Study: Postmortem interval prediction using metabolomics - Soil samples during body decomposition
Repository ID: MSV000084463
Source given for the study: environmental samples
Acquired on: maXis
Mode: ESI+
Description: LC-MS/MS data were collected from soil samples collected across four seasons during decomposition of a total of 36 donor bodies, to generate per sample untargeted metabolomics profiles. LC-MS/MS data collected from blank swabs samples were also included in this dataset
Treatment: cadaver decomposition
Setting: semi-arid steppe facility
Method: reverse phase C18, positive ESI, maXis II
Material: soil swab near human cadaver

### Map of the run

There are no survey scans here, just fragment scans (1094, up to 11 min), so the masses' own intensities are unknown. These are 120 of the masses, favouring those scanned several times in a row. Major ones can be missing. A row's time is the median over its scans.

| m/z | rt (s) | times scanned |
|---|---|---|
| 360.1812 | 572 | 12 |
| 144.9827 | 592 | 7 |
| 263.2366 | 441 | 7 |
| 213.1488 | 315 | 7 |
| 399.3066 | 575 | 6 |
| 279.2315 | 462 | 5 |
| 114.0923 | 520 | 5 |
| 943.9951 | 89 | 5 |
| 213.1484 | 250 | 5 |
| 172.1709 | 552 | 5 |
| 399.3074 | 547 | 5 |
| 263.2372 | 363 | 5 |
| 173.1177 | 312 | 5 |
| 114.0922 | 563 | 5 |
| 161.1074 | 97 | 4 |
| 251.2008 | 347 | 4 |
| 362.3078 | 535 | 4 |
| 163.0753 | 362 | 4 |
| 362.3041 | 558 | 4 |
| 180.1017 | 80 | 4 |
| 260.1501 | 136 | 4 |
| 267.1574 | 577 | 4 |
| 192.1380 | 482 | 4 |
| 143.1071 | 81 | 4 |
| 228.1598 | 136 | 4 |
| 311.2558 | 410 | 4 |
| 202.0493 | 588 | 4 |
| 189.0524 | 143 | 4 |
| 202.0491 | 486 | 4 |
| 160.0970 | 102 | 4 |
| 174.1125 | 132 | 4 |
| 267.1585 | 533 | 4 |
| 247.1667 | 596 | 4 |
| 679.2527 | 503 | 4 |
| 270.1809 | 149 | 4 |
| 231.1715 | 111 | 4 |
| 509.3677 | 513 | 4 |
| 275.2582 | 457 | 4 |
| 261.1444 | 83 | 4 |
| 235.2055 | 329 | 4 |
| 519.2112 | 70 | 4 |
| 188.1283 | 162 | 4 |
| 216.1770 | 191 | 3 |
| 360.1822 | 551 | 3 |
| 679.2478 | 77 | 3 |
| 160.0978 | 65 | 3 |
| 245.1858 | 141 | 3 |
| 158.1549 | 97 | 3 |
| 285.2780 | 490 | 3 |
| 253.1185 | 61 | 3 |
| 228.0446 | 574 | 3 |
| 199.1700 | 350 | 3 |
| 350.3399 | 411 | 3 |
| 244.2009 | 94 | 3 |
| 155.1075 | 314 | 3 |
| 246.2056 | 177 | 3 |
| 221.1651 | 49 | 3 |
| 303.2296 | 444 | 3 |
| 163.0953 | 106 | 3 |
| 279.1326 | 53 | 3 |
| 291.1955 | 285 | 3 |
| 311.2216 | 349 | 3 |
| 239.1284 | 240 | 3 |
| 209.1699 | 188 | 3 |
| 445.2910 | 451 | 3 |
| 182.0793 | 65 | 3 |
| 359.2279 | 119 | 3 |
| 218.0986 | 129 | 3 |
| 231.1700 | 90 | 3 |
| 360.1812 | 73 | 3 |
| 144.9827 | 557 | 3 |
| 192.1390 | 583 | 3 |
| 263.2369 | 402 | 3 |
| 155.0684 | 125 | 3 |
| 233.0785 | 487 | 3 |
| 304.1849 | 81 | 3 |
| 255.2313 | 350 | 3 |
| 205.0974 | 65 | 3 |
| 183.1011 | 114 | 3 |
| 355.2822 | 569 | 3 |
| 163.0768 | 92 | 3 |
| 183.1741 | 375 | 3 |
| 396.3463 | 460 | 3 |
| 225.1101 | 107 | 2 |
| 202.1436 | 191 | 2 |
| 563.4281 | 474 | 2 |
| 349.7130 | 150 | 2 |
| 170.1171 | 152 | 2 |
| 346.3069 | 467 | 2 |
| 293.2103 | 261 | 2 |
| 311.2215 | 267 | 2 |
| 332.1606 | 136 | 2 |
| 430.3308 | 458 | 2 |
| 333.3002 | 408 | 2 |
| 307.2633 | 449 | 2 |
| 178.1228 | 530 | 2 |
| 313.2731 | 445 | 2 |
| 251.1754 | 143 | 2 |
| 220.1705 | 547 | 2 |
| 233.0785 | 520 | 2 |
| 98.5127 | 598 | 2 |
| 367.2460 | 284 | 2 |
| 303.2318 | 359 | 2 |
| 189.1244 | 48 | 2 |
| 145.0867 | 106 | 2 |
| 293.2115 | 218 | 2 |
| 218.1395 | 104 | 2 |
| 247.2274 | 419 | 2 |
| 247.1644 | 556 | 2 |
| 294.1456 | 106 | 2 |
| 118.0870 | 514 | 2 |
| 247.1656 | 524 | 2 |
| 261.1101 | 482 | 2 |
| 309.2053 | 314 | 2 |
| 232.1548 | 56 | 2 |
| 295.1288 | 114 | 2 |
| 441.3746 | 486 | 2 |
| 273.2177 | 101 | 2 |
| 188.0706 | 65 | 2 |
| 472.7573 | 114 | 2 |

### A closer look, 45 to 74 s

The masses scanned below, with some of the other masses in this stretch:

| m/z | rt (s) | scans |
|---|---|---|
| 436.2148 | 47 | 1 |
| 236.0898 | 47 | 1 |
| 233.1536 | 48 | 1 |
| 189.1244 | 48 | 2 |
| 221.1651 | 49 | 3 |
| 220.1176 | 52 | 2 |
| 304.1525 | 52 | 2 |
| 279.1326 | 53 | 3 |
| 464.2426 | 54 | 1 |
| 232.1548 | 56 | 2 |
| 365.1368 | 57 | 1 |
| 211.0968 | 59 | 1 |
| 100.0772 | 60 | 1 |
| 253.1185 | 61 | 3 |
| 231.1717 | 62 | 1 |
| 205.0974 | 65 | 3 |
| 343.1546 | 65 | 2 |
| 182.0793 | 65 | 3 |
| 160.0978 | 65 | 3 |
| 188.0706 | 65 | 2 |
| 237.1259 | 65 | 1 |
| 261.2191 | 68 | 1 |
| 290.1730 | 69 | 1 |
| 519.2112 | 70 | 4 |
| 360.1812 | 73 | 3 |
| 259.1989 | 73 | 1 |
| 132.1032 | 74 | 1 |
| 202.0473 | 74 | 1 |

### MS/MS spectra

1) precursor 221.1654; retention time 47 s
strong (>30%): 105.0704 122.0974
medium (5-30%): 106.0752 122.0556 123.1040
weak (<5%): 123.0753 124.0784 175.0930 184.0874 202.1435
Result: Ion C13H21N2O+, likely [M+H]+ of C13H20N2O; structure open.
Assigned peaks:
- 122.0974 = C8H12N+ loss of C5H9NO
- 105.0704 = C8H9+

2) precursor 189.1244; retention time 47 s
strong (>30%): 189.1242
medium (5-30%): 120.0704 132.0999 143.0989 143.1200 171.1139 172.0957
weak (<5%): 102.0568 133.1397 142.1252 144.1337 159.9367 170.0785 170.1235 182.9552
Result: Ion C8H17N2O3+, likely [M+H]+ of C8H16N2O3; structure open.

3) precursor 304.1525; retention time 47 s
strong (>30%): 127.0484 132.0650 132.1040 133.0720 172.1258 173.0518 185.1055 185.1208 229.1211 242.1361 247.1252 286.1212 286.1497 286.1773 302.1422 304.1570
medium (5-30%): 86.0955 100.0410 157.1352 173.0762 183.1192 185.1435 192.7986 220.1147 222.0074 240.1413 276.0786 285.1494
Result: Mass differences fit C2H5NO2 to 229.1211. By mass alone: 157.1352 C8H17N2O+, 132.0650 C5H10NO3+, 100.0410 C4H6NO2+, 86.0955 C5H12N+. Often a marker: 86.0955 (leucine or isoleucine immonium); isomers are possible.

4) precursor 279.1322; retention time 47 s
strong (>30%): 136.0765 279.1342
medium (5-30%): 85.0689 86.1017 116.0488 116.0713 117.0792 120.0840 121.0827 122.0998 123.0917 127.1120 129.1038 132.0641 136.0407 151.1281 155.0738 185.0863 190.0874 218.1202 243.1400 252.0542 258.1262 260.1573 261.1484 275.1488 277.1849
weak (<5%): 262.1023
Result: Mass differences fit C6H10O5 to 117.0792. By mass alone: 132.0641 C5H10NO3+, 129.1038 C6H13N2O+, 116.0713 C5H10NO2+.

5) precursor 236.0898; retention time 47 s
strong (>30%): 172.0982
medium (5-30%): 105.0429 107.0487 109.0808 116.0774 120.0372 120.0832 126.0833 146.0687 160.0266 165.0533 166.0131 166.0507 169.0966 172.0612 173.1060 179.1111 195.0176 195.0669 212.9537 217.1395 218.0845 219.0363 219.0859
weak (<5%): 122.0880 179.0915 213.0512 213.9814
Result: Tentative formulas, best first: C12H14NO4+ 0.34.

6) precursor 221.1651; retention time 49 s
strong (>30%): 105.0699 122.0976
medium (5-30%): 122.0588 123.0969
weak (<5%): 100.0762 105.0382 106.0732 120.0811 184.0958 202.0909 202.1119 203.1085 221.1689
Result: Ion C13H21N2O+, likely [M+H]+ of C13H20N2O; structure open.
Assigned peaks:
- 122.0976 = C8H12N+ loss of C5H9NO
- 122.0588 = C7H8NO+ loss of C6H13N
- 105.0699 = C8H9+

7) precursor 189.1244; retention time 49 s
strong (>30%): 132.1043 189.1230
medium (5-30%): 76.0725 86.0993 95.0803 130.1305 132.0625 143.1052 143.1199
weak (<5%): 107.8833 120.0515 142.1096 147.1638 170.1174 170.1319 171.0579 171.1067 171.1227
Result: Tentative composition C8H17N2O3+.

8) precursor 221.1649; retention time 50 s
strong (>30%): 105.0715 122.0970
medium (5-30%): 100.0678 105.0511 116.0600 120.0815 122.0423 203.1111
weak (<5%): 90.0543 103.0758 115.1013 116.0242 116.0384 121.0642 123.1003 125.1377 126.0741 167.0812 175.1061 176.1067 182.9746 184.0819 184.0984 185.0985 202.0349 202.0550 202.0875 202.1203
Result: Tentative composition C13H21N2O+.
Assigned peaks:
- 176.1067 = C11H14NO+ loss of C2H7N
- 122.0970 = C8H12N+ loss of C5H9NO
- 120.0815 = C8H10N+
- 105.0715 = C8H9+

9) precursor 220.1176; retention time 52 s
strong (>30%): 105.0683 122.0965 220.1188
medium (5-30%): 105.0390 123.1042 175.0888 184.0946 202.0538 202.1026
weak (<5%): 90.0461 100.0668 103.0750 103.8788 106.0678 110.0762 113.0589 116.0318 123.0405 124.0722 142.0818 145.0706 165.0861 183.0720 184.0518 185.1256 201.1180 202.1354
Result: Tentative composition C9H18NO5+.
Structure candidates for C9H17NO5 [M+H]+, most likely first:
- pantothenic acid, CC(C)(CO)C(O)C(=O)NCCC(=O)O, p=0.17
- none of these, p=0.83
Assigned peaks:
- 220.1188 = C9H18NO5+ precursor
- 184.0946 = C9H14NO3+ loss of 2 H2O
- 122.0965 = C8H12N+
- 105.0683 = C8H9+
- 103.0750 = C5H11O2+

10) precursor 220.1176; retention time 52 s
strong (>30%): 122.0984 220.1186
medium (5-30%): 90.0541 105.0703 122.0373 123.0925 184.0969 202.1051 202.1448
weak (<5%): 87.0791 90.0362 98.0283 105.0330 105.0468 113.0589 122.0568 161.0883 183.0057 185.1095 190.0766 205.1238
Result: Mass differences fit 2 H2O to 184.0969. By mass alone: 123.0925 C7H11N2+, 90.0541 C3H8NO2+.

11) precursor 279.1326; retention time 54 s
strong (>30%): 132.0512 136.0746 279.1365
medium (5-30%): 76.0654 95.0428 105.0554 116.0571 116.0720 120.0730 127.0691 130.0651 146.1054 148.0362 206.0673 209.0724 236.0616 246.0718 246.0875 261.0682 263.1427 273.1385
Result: By mass alone: 116.0720 C5H10NO2+. Tentative formulas, best first: C14H19N2O4+ 0.27.

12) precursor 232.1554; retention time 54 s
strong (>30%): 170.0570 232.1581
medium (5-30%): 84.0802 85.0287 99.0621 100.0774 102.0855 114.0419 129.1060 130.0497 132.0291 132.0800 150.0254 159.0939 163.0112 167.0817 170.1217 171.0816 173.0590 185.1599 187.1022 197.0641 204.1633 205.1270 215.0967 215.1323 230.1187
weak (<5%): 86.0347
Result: By mass alone: 100.0774 C5H10NO+, 84.0802 C5H10N+. Often a marker: 84.0802 (lysine or pipecolate immonium); isomers are possible.

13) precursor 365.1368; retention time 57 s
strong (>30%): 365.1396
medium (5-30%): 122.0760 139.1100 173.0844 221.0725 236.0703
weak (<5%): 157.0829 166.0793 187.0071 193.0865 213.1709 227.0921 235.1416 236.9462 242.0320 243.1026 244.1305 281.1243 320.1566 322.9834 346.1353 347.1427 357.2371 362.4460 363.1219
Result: Ion formula C20H22NaO5+; adduct and structure open. This ion alone may not settle the call.

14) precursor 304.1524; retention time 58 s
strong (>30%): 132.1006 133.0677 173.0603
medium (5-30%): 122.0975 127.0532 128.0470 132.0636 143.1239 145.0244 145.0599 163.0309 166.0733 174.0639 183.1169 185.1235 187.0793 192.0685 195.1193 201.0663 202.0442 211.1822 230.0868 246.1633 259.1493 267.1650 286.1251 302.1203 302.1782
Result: By mass alone: 132.0636 C5H10NO3+, 122.0975 C8H12N+.

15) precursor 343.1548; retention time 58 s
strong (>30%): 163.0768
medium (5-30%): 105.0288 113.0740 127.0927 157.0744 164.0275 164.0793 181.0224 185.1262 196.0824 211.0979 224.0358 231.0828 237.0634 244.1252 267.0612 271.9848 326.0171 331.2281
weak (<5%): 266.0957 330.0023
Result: Likely Di(propylene glycol) dibenzoate, CC(COCC(C)OC(=O)c1ccccc1)OC(=O)c1ccccc1 (C20H22O5, [M+H]+).
Structure candidates for C20H22O5 [M+H]+, most likely first:
- Di(propylene glycol) dibenzoate, CC(COCC(C)OC(=O)c1ccccc1)OC(=O)c1ccccc1, p=0.83
- none of these, p=0.17
Assigned peaks:
- 231.0828 = C17H11O+
- 211.0979 = C11H15O4+
- 163.0768 = C10H11O2+ from *CC(C)OC(=O)c1ccccc1

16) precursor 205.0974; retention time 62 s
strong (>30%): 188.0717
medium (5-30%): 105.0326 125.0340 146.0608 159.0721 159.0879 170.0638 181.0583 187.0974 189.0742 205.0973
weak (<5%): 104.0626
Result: Likely Tryptophan, NC(Cc1c[nH]c2ccccc12)C(=O)O (C11H12N2O2, [M+H]+).
Structure candidates for C11H12N2O2 [M+H]+, most likely first:
- Tryptophan, NC(Cc1c[nH]c2ccccc12)C(=O)O, p=0.80
- none of these, p=0.20
Assigned peaks:
- 205.0973 = C11H13N2O2+ precursor
- 188.0717 = C11H10NO2+ loss of NH3
- 146.0608 = C9H8NO+ loss of C2H5NO
- 125.0340 = C5H5N2O2+ loss of C6H8
- 105.0326 = C7H5O+

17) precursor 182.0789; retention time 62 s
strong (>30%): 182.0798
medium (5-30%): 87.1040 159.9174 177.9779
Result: Tentative composition C7H13NNaO3+. This ion alone may not settle the call.

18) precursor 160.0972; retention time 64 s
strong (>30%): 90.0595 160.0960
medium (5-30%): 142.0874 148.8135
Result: Tentative composition C7H14NO3+.

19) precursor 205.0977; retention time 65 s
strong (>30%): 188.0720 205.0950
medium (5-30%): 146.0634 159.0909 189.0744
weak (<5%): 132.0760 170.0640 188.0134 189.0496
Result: Likely Tryptophan, NC(Cc1c[nH]c2ccccc12)C(=O)O (C11H12N2O2, [M+H]+). This scan alone may not settle the call.
Structure candidates for C11H12N2O2 [M+H]+, most likely first:
- Tryptophan, NC(Cc1c[nH]c2ccccc12)C(=O)O, p=0.79
- none of these, p=0.21
Assigned peaks:
- 205.0950 = C11H13N2O2+ precursor
- 188.0720 = C11H10NO2+ loss of NH3
- 159.0909 = C10H11N2+ tryptophan immonium

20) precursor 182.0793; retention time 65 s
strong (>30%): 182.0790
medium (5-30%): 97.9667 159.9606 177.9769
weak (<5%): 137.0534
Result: Tentative composition C7H13NNaO3+. This ion alone may not settle the call.

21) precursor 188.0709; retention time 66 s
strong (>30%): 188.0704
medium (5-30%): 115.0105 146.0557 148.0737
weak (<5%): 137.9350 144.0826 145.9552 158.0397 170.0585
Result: Elutes with scan 16, and the two masses fit one molecule, C11H12N2O2, as [M+H]+ there and [M+H-NH3]+ here. The ion is then C11H10NO2+.

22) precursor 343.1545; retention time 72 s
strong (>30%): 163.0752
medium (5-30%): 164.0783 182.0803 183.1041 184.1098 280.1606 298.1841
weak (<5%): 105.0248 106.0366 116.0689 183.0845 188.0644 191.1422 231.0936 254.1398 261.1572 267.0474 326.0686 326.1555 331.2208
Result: [M+H]+ of C20H22O5; best candidate, uncertain: Di(propylene glycol) dibenzoate, CC(COCC(C)OC(=O)c1ccccc1)OC(=O)c1ccccc1. Class: Benzene and substituted derivatives. This scan alone may not settle the call.
Structure candidates for C20H22O5 [M+H]+, most likely first:
- Di(propylene glycol) dibenzoate, CC(COCC(C)OC(=O)c1ccccc1)OC(=O)c1ccccc1, p=0.56
- 2-(2-benzoyloxypropoxy)propyl benzoate, CC(COC(=O)c1ccccc1)OCC(C)OC(=O)c1ccccc1, p=0.10
- 3-(3-benzoyloxypropoxy)propyl benzoate, O=C(OCCCOCCCOC(=O)c1ccccc1)c1ccccc1, p=0.09
- 2-(1-benzoyloxypropan-2-yloxy)propyl benzoate, CC(COC(=O)c1ccccc1)OC(C)COC(=O)c1ccccc1, p=0.08
- none of these, p=0.17
Assigned peaks:
- 191.1422 = C13H19O+
- 163.0752 = C10H11O2+

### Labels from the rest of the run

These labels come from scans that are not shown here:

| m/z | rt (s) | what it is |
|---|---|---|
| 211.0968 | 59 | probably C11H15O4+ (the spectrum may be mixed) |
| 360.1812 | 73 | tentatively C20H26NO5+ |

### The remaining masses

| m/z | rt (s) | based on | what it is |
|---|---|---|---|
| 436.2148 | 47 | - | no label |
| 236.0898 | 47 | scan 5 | no label |
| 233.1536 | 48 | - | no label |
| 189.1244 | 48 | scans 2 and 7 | probably C8H16N2O3 [M+H]+ |
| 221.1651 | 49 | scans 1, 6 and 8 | probably C13H20N2O [M+H]+ |
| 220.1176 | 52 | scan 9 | tentatively C9H18NO5+ |
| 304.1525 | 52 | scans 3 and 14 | no label |
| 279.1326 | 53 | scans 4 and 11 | no label |
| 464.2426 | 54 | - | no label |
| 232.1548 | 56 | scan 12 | no label |
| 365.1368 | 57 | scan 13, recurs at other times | probably C20H22NaO5+ (perhaps background, or a peak's tail) |
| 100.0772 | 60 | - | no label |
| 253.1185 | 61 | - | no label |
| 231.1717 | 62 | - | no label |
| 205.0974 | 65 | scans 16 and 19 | likely Tryptophan, C11H12N2O2 [M+H]+ |
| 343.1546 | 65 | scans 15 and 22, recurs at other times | likely Di(propylene glycol) dibenzoate, C20H22O5 [M+H]+, usually a lab contaminant (perhaps background, or a peak's tail) |
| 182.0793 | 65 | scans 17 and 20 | tentatively C7H13NNaO3+ |
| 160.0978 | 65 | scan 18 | tentatively C7H14NO3+ |
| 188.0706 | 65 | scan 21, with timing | probably [M+H-NH3]+ of the molecule that gives 205.0974 (likely Tryptophan) |
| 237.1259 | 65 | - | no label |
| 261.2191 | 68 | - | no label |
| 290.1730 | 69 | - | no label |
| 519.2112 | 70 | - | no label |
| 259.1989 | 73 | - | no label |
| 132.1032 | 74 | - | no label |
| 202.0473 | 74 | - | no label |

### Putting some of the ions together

- At 65 s, 2 masses probably come from one molecule, likely Tryptophan (C11H12N2O2): 205.0974 [M+H]+ and 188.0706 [M+H-NH3]+.